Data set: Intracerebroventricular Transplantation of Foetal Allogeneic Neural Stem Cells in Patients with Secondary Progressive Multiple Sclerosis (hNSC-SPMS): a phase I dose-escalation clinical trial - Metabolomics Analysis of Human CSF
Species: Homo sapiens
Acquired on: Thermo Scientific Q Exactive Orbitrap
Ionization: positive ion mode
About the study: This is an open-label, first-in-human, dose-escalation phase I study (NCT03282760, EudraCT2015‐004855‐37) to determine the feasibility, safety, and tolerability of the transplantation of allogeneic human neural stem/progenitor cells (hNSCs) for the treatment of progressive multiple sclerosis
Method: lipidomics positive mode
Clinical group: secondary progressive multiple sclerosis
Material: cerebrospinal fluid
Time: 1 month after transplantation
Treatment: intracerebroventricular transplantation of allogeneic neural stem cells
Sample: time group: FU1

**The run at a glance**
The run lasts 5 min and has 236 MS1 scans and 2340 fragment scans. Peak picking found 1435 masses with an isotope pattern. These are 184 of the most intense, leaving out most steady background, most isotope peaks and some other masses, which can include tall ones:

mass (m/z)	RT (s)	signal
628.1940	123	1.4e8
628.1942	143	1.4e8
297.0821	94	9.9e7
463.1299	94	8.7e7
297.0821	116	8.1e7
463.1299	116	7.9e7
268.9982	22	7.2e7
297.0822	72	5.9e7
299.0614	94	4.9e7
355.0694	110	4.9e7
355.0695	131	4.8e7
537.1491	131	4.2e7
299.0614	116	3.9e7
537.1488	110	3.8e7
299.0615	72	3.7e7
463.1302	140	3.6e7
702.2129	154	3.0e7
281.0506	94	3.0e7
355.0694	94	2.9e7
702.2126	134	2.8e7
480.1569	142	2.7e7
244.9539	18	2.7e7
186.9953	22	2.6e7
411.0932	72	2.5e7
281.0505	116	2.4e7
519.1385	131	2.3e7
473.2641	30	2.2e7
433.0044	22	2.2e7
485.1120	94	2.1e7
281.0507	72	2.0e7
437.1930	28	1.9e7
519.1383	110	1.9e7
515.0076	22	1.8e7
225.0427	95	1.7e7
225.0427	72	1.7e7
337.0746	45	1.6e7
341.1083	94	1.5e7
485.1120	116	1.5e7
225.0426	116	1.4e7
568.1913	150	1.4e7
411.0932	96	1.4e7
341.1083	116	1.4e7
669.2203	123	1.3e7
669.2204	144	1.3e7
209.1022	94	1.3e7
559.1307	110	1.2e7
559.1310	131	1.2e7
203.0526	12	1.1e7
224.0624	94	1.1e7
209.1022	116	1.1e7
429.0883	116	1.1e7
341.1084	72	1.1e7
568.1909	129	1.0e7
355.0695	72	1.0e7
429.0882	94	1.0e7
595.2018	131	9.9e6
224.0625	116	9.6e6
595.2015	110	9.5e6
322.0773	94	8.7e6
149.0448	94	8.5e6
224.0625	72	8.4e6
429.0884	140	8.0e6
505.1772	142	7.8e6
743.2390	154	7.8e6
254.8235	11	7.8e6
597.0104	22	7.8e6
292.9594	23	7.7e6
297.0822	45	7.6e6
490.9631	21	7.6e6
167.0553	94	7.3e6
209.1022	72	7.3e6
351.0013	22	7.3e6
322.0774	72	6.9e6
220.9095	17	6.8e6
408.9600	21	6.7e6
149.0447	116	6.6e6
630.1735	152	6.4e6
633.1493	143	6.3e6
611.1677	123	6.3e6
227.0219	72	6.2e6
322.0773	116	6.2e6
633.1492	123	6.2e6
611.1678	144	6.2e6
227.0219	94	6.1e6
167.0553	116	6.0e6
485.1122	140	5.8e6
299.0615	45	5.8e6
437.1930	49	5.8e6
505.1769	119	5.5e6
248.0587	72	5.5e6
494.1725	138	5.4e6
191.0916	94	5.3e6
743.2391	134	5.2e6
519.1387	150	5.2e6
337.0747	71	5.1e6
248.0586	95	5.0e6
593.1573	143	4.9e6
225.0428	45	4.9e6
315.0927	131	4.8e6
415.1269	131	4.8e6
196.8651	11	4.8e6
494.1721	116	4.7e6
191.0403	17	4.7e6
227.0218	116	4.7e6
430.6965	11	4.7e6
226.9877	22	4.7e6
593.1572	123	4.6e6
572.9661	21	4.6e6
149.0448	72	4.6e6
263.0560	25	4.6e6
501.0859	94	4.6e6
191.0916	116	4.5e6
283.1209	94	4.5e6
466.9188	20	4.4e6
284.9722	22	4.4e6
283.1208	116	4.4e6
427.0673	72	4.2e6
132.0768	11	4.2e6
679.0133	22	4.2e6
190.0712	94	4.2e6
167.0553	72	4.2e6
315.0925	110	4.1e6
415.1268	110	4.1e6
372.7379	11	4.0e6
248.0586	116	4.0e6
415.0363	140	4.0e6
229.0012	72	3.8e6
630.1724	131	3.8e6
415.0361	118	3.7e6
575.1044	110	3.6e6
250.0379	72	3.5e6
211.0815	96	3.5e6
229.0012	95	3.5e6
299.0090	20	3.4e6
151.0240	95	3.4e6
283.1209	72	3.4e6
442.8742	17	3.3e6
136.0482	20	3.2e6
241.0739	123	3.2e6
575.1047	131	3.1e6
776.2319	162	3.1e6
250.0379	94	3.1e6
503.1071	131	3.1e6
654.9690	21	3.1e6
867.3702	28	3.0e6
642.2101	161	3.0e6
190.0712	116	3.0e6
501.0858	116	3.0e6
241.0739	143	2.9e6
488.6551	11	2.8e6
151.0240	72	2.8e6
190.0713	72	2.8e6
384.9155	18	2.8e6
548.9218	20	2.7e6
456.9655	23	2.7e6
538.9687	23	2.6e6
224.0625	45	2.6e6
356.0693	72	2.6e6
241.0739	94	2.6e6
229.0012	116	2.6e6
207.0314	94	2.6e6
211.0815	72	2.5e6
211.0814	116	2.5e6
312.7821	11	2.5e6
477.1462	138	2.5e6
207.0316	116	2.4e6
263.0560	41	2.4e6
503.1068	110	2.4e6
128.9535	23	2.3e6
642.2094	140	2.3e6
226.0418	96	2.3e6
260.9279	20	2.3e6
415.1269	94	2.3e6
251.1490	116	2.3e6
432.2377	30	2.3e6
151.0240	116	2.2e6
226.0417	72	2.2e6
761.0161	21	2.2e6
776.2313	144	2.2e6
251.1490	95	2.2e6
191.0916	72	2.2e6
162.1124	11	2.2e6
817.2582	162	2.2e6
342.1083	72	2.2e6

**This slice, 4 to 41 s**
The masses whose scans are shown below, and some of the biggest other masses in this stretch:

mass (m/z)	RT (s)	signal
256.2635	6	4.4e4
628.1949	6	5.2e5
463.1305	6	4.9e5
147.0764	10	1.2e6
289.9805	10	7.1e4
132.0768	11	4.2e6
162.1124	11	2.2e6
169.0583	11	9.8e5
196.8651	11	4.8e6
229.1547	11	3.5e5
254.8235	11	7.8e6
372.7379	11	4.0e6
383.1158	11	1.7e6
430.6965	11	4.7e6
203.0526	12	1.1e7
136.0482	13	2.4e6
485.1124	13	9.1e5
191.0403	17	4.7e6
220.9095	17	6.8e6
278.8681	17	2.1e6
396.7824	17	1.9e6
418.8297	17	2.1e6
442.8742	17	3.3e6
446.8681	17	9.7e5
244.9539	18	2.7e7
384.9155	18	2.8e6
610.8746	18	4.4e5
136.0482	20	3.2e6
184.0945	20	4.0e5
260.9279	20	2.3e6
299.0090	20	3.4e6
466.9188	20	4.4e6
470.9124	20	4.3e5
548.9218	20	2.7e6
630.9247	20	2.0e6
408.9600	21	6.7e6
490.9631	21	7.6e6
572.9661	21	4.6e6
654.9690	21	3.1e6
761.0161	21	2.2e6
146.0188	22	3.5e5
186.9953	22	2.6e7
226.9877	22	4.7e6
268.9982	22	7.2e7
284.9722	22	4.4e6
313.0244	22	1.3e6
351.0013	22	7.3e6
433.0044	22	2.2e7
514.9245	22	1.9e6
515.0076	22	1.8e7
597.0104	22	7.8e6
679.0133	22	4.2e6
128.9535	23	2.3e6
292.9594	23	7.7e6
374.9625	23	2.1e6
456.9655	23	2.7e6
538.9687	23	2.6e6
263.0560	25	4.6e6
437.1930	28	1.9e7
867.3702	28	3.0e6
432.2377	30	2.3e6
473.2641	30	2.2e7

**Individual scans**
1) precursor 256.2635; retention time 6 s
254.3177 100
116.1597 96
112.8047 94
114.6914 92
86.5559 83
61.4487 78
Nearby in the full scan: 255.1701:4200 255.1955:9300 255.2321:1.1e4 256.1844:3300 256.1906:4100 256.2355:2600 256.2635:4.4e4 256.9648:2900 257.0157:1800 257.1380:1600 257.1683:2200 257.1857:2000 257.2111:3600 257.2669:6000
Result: Best ion formula, uncertain: C16H34NO+. A better scan would help confirm this. Some main peaks are unassigned, so the spectrum may be mixed.

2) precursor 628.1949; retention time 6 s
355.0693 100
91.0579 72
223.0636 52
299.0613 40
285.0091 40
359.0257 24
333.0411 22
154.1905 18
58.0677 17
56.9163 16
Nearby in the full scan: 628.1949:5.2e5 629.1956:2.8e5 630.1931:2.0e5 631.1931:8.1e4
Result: Likely siloxane background ion.

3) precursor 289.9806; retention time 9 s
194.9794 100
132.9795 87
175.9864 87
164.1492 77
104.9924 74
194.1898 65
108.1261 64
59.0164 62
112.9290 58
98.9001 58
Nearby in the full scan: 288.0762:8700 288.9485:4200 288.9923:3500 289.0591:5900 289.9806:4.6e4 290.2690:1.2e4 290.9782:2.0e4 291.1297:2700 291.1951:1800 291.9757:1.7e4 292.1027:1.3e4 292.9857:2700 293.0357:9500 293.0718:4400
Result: Likely inorganic or metal-containing ion. A better scan would help confirm this.

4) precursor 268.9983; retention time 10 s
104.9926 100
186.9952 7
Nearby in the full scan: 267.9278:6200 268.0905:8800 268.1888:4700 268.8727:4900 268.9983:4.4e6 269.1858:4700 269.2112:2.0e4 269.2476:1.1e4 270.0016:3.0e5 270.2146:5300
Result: Likely salt cluster ion: C6H9O6Na4+.

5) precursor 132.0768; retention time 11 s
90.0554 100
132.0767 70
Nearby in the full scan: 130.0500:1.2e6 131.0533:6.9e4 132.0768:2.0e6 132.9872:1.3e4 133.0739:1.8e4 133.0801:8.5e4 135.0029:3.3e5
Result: [M+H]+ of C4H9N3O2, probably Creatine, CN(CC(=O)O)C(=N)N. Likely class: Carboxylic acids and derivatives.
Candidates for C4H9N3O2 [M+H]+, with the chance of each:
- Creatine, CN(CC(=O)O)C(=N)N (0.86)
- something else (0.14)
Annotated peaks:
- 90.0554 C3H8NO2+ (CH2N2 lost)
- 132.0767 C4H10N3O2+ (precursor)

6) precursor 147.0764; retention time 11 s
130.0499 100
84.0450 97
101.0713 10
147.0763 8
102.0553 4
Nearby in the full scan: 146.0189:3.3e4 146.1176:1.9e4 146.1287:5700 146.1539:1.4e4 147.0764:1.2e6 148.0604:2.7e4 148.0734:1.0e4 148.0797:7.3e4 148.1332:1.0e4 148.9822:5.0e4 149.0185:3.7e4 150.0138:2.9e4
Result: [M+H]+ of Glutamine (C5H10N2O3); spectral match. N=C(O)CCC(N)C(=O)O. Class: Organic acids and derivatives / Carboxylic acids and derivatives.
Annotated peaks:
- 84.0450 C4H6NO+ (CH5NO2 lost)
- 101.0713 C4H9N2O+ (CH2O2 lost)
- 102.0553 C4H8NO2+ (CH3NO lost)
- 130.0499 C5H8NO3+ (NH3 lost)
- 147.0763 C5H11N2O3+ (precursor)

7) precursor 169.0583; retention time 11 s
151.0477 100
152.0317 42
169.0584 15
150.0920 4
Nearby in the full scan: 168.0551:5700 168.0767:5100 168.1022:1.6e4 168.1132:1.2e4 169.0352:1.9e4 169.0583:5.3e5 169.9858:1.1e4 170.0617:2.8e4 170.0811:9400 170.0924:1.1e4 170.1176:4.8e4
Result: Appears at about the same time as scan 6, and the two masses fit one molecule, C5H10N2O3, as [M+H]+ there and [M+Na]+ here. [M+Na]+ of C5H10N2O3; probably Glutamine, NC(=O)CCC(N)C(=O)O or a near isomer.
Candidates for C5H10N2O3 [M+Na]+, with the chance of each:
- Glutamine, NC(=O)CCC(N)C(=O)O (0.41)
- Isoglutamine, NC(=O)C(N)CCC(=O)O (0.05)
- something else (0.54)
Annotated peaks:
- 151.0477 C5H8N2NaO2+ (H2O lost)
- 152.0317 C5H7NNaO3+ (NH3 lost)
- 169.0584 C5H10N2NaO3+ (precursor)

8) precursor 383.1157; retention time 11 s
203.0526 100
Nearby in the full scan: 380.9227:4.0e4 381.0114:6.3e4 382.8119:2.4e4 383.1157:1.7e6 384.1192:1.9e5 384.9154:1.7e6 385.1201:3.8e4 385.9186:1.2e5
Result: Best ion formula, uncertain: C12H24NaO12+.
Annotated peaks:
- 203.0526 C6H12NaO6+

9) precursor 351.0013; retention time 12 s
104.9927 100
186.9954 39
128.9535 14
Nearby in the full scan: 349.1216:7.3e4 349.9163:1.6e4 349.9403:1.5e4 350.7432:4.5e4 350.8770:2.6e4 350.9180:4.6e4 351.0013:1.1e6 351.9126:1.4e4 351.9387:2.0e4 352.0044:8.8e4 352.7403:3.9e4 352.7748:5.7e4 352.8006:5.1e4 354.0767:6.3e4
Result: Likely salt cluster ion: C8H12O8Na5+.

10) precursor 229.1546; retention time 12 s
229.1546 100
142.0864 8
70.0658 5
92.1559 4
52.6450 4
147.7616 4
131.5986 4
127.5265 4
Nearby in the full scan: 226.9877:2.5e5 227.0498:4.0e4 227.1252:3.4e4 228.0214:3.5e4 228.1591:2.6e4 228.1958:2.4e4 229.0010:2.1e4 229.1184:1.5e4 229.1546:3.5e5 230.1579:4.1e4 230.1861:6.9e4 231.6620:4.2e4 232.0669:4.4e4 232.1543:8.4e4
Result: Best ion formula, uncertain: C11H21N2O3+.

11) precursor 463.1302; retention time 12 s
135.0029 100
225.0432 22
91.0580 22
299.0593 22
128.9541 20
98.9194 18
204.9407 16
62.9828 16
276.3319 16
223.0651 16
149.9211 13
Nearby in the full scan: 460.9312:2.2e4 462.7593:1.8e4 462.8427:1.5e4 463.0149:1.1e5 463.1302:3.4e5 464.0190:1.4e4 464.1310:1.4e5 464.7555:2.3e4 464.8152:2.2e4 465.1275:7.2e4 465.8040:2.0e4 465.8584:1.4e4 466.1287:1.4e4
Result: Likely siloxane background ion.

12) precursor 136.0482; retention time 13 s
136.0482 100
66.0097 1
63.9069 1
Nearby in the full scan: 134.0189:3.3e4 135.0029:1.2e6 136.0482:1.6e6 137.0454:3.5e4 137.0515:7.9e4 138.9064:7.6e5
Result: Best ion formula, uncertain: C4H7N3NaO+. This ion alone may not settle the call.

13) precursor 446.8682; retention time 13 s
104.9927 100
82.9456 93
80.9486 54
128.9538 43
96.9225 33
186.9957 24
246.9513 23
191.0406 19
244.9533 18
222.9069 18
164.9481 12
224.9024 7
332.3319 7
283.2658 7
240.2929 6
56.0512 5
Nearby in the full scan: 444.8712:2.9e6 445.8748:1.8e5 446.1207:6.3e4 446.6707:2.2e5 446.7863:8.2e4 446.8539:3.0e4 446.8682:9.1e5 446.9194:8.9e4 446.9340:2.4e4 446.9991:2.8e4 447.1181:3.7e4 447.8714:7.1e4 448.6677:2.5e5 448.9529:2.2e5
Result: Likely inorganic or metal-containing ion.

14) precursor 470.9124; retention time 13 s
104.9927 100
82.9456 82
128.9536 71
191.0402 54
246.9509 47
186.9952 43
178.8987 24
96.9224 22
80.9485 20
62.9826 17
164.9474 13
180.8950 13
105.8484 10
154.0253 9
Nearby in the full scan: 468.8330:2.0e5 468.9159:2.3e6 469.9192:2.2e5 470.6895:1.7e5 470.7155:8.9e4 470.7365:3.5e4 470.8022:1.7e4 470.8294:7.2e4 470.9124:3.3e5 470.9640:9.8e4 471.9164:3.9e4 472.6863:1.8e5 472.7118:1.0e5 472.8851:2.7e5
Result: Likely inorganic or metal-containing ion. The spectrum may be mixed.

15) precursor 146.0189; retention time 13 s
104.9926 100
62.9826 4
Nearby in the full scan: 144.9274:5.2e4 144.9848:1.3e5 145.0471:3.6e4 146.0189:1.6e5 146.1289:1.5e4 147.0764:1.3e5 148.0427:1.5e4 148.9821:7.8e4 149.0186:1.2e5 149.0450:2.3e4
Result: Likely salt cluster ion: C4H6NO2Na2+. A better scan would help confirm this.

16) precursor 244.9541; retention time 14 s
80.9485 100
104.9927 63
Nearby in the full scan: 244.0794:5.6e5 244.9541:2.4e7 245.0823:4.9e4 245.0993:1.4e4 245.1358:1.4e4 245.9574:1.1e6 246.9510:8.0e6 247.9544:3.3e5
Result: Likely inorganic or metal-containing ion.

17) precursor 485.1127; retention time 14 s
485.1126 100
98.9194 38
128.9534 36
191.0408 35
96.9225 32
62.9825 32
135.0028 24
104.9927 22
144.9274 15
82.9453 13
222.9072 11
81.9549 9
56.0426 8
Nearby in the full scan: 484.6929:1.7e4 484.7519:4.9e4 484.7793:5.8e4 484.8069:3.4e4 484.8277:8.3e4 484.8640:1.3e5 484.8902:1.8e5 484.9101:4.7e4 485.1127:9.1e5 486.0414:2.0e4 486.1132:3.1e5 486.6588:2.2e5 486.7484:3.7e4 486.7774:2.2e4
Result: Best ion formula, uncertain: C23H21F3N2NaO3S+. This ion alone may not settle the call.

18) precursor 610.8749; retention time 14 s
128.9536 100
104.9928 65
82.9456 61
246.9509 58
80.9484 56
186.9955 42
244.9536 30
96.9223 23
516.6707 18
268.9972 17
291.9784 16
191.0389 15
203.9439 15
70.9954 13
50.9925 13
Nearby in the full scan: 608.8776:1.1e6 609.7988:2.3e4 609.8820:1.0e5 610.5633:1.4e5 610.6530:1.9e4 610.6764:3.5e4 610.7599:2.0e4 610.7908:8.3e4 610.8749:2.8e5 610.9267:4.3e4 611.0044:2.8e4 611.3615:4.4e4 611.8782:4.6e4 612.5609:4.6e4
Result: Likely inorganic or metal-containing ion. The spectrum may be mixed.

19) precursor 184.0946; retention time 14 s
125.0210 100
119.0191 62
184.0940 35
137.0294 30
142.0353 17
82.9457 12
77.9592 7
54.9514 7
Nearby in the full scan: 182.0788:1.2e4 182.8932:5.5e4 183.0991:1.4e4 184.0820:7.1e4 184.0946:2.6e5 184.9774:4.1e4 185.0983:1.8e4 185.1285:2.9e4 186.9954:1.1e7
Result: [M+Na]+ of C7H15NO3, probably Carnitine, C[N+](C)(C)CC(O)CC(=O)O.

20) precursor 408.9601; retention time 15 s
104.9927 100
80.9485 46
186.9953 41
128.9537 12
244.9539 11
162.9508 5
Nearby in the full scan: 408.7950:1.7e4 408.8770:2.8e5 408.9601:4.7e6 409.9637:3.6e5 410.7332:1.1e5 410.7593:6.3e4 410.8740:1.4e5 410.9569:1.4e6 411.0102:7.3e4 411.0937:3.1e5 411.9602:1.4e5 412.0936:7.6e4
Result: Likely salt cluster ion: C8H12O8ClNa6+.

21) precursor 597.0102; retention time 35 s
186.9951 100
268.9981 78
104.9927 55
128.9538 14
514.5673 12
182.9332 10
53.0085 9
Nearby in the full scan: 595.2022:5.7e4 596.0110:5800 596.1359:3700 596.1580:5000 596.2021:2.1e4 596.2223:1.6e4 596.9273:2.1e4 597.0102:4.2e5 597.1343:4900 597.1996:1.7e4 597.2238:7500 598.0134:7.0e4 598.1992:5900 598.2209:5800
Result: Likely salt cluster ion: C14H21O14Na8+.

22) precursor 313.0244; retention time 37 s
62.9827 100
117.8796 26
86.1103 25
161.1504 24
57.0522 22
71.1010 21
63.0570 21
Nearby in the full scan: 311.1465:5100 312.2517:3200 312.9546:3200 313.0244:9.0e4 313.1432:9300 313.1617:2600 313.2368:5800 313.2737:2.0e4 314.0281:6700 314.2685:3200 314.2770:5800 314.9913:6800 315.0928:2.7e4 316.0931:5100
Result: Likely inorganic or metal-containing ion. A better scan would help confirm this.

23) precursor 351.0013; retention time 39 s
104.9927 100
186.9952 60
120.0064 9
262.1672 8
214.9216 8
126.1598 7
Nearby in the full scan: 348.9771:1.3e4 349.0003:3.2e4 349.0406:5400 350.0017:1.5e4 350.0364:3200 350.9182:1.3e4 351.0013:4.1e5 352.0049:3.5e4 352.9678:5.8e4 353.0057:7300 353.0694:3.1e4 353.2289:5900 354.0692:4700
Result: Likely salt cluster ion: C8H12O8Na5+. A better scan would help confirm this.

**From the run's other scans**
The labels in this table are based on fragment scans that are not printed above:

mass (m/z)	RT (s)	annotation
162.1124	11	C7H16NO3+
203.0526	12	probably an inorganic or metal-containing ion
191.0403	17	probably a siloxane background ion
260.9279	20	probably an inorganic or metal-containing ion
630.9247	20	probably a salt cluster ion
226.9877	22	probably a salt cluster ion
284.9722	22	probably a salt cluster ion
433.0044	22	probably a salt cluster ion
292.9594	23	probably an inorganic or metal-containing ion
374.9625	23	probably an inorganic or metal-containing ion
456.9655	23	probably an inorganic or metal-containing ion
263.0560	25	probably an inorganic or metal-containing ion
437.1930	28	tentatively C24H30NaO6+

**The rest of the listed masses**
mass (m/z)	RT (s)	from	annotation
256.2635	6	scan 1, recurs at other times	tentatively C16H34NO+ (the spectrum may be mixed) (perhaps background, or a peak's tail)
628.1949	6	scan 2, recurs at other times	probably a siloxane background ion (perhaps background, or a peak's tail)
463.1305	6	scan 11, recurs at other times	probably a siloxane background ion (perhaps background, or a peak's tail)
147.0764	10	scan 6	putatively Glutamine, C5H10N2O3 [M+H]+
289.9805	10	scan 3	probably an inorganic or metal-containing ion
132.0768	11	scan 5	likely Creatine, C4H9N3O2 [M+H]+
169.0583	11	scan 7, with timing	probably [M+Na]+ of the molecule that gives 147.0764 (putatively Glutamine)
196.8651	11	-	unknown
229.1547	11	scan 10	tentatively C11H21N2O3+
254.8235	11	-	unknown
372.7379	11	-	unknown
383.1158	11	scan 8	tentatively C12H24NaO12+
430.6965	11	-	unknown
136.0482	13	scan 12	tentatively C4H7N3NaO+
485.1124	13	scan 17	tentatively C23H21F3N2NaO3S+
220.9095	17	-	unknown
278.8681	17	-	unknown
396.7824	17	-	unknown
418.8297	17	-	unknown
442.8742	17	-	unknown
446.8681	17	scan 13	probably an inorganic or metal-containing ion
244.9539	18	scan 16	probably an inorganic or metal-containing ion
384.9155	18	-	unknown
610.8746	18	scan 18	probably an inorganic or metal-containing ion
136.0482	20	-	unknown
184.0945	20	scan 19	likely Carnitine, C7H15NO3 [M+Na]+
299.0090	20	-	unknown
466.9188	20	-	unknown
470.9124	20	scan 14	probably an inorganic or metal-containing ion
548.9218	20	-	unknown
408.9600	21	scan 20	probably a salt cluster ion
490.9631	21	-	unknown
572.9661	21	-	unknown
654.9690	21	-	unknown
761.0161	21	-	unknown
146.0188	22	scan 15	probably a salt cluster ion
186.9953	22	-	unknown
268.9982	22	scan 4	probably a salt cluster ion
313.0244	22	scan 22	probably an inorganic or metal-containing ion
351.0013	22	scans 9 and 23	probably a salt cluster ion
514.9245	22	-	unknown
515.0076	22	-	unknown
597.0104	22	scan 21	probably a salt cluster ion
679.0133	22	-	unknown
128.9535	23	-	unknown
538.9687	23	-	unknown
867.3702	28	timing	probably [2M+K]+ of the molecule that gives 437.1930 (tentatively C24H30O6)
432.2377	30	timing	probably [M+NH4]+ of the molecule that gives 437.1930 (tentatively C24H30O6)
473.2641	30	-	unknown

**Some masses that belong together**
- At 10 s, 2 masses probably come from one molecule, putatively Glutamine (C5H10N2O3): 147.0764 [M+H]+ and 169.0583 [M+Na]+.
- At 28 s, 3 masses probably come from one molecule, C24H30O6: 437.1930 [M+Na]+, 432.2377 [M+NH4]+ and 867.3702 [2M+K]+.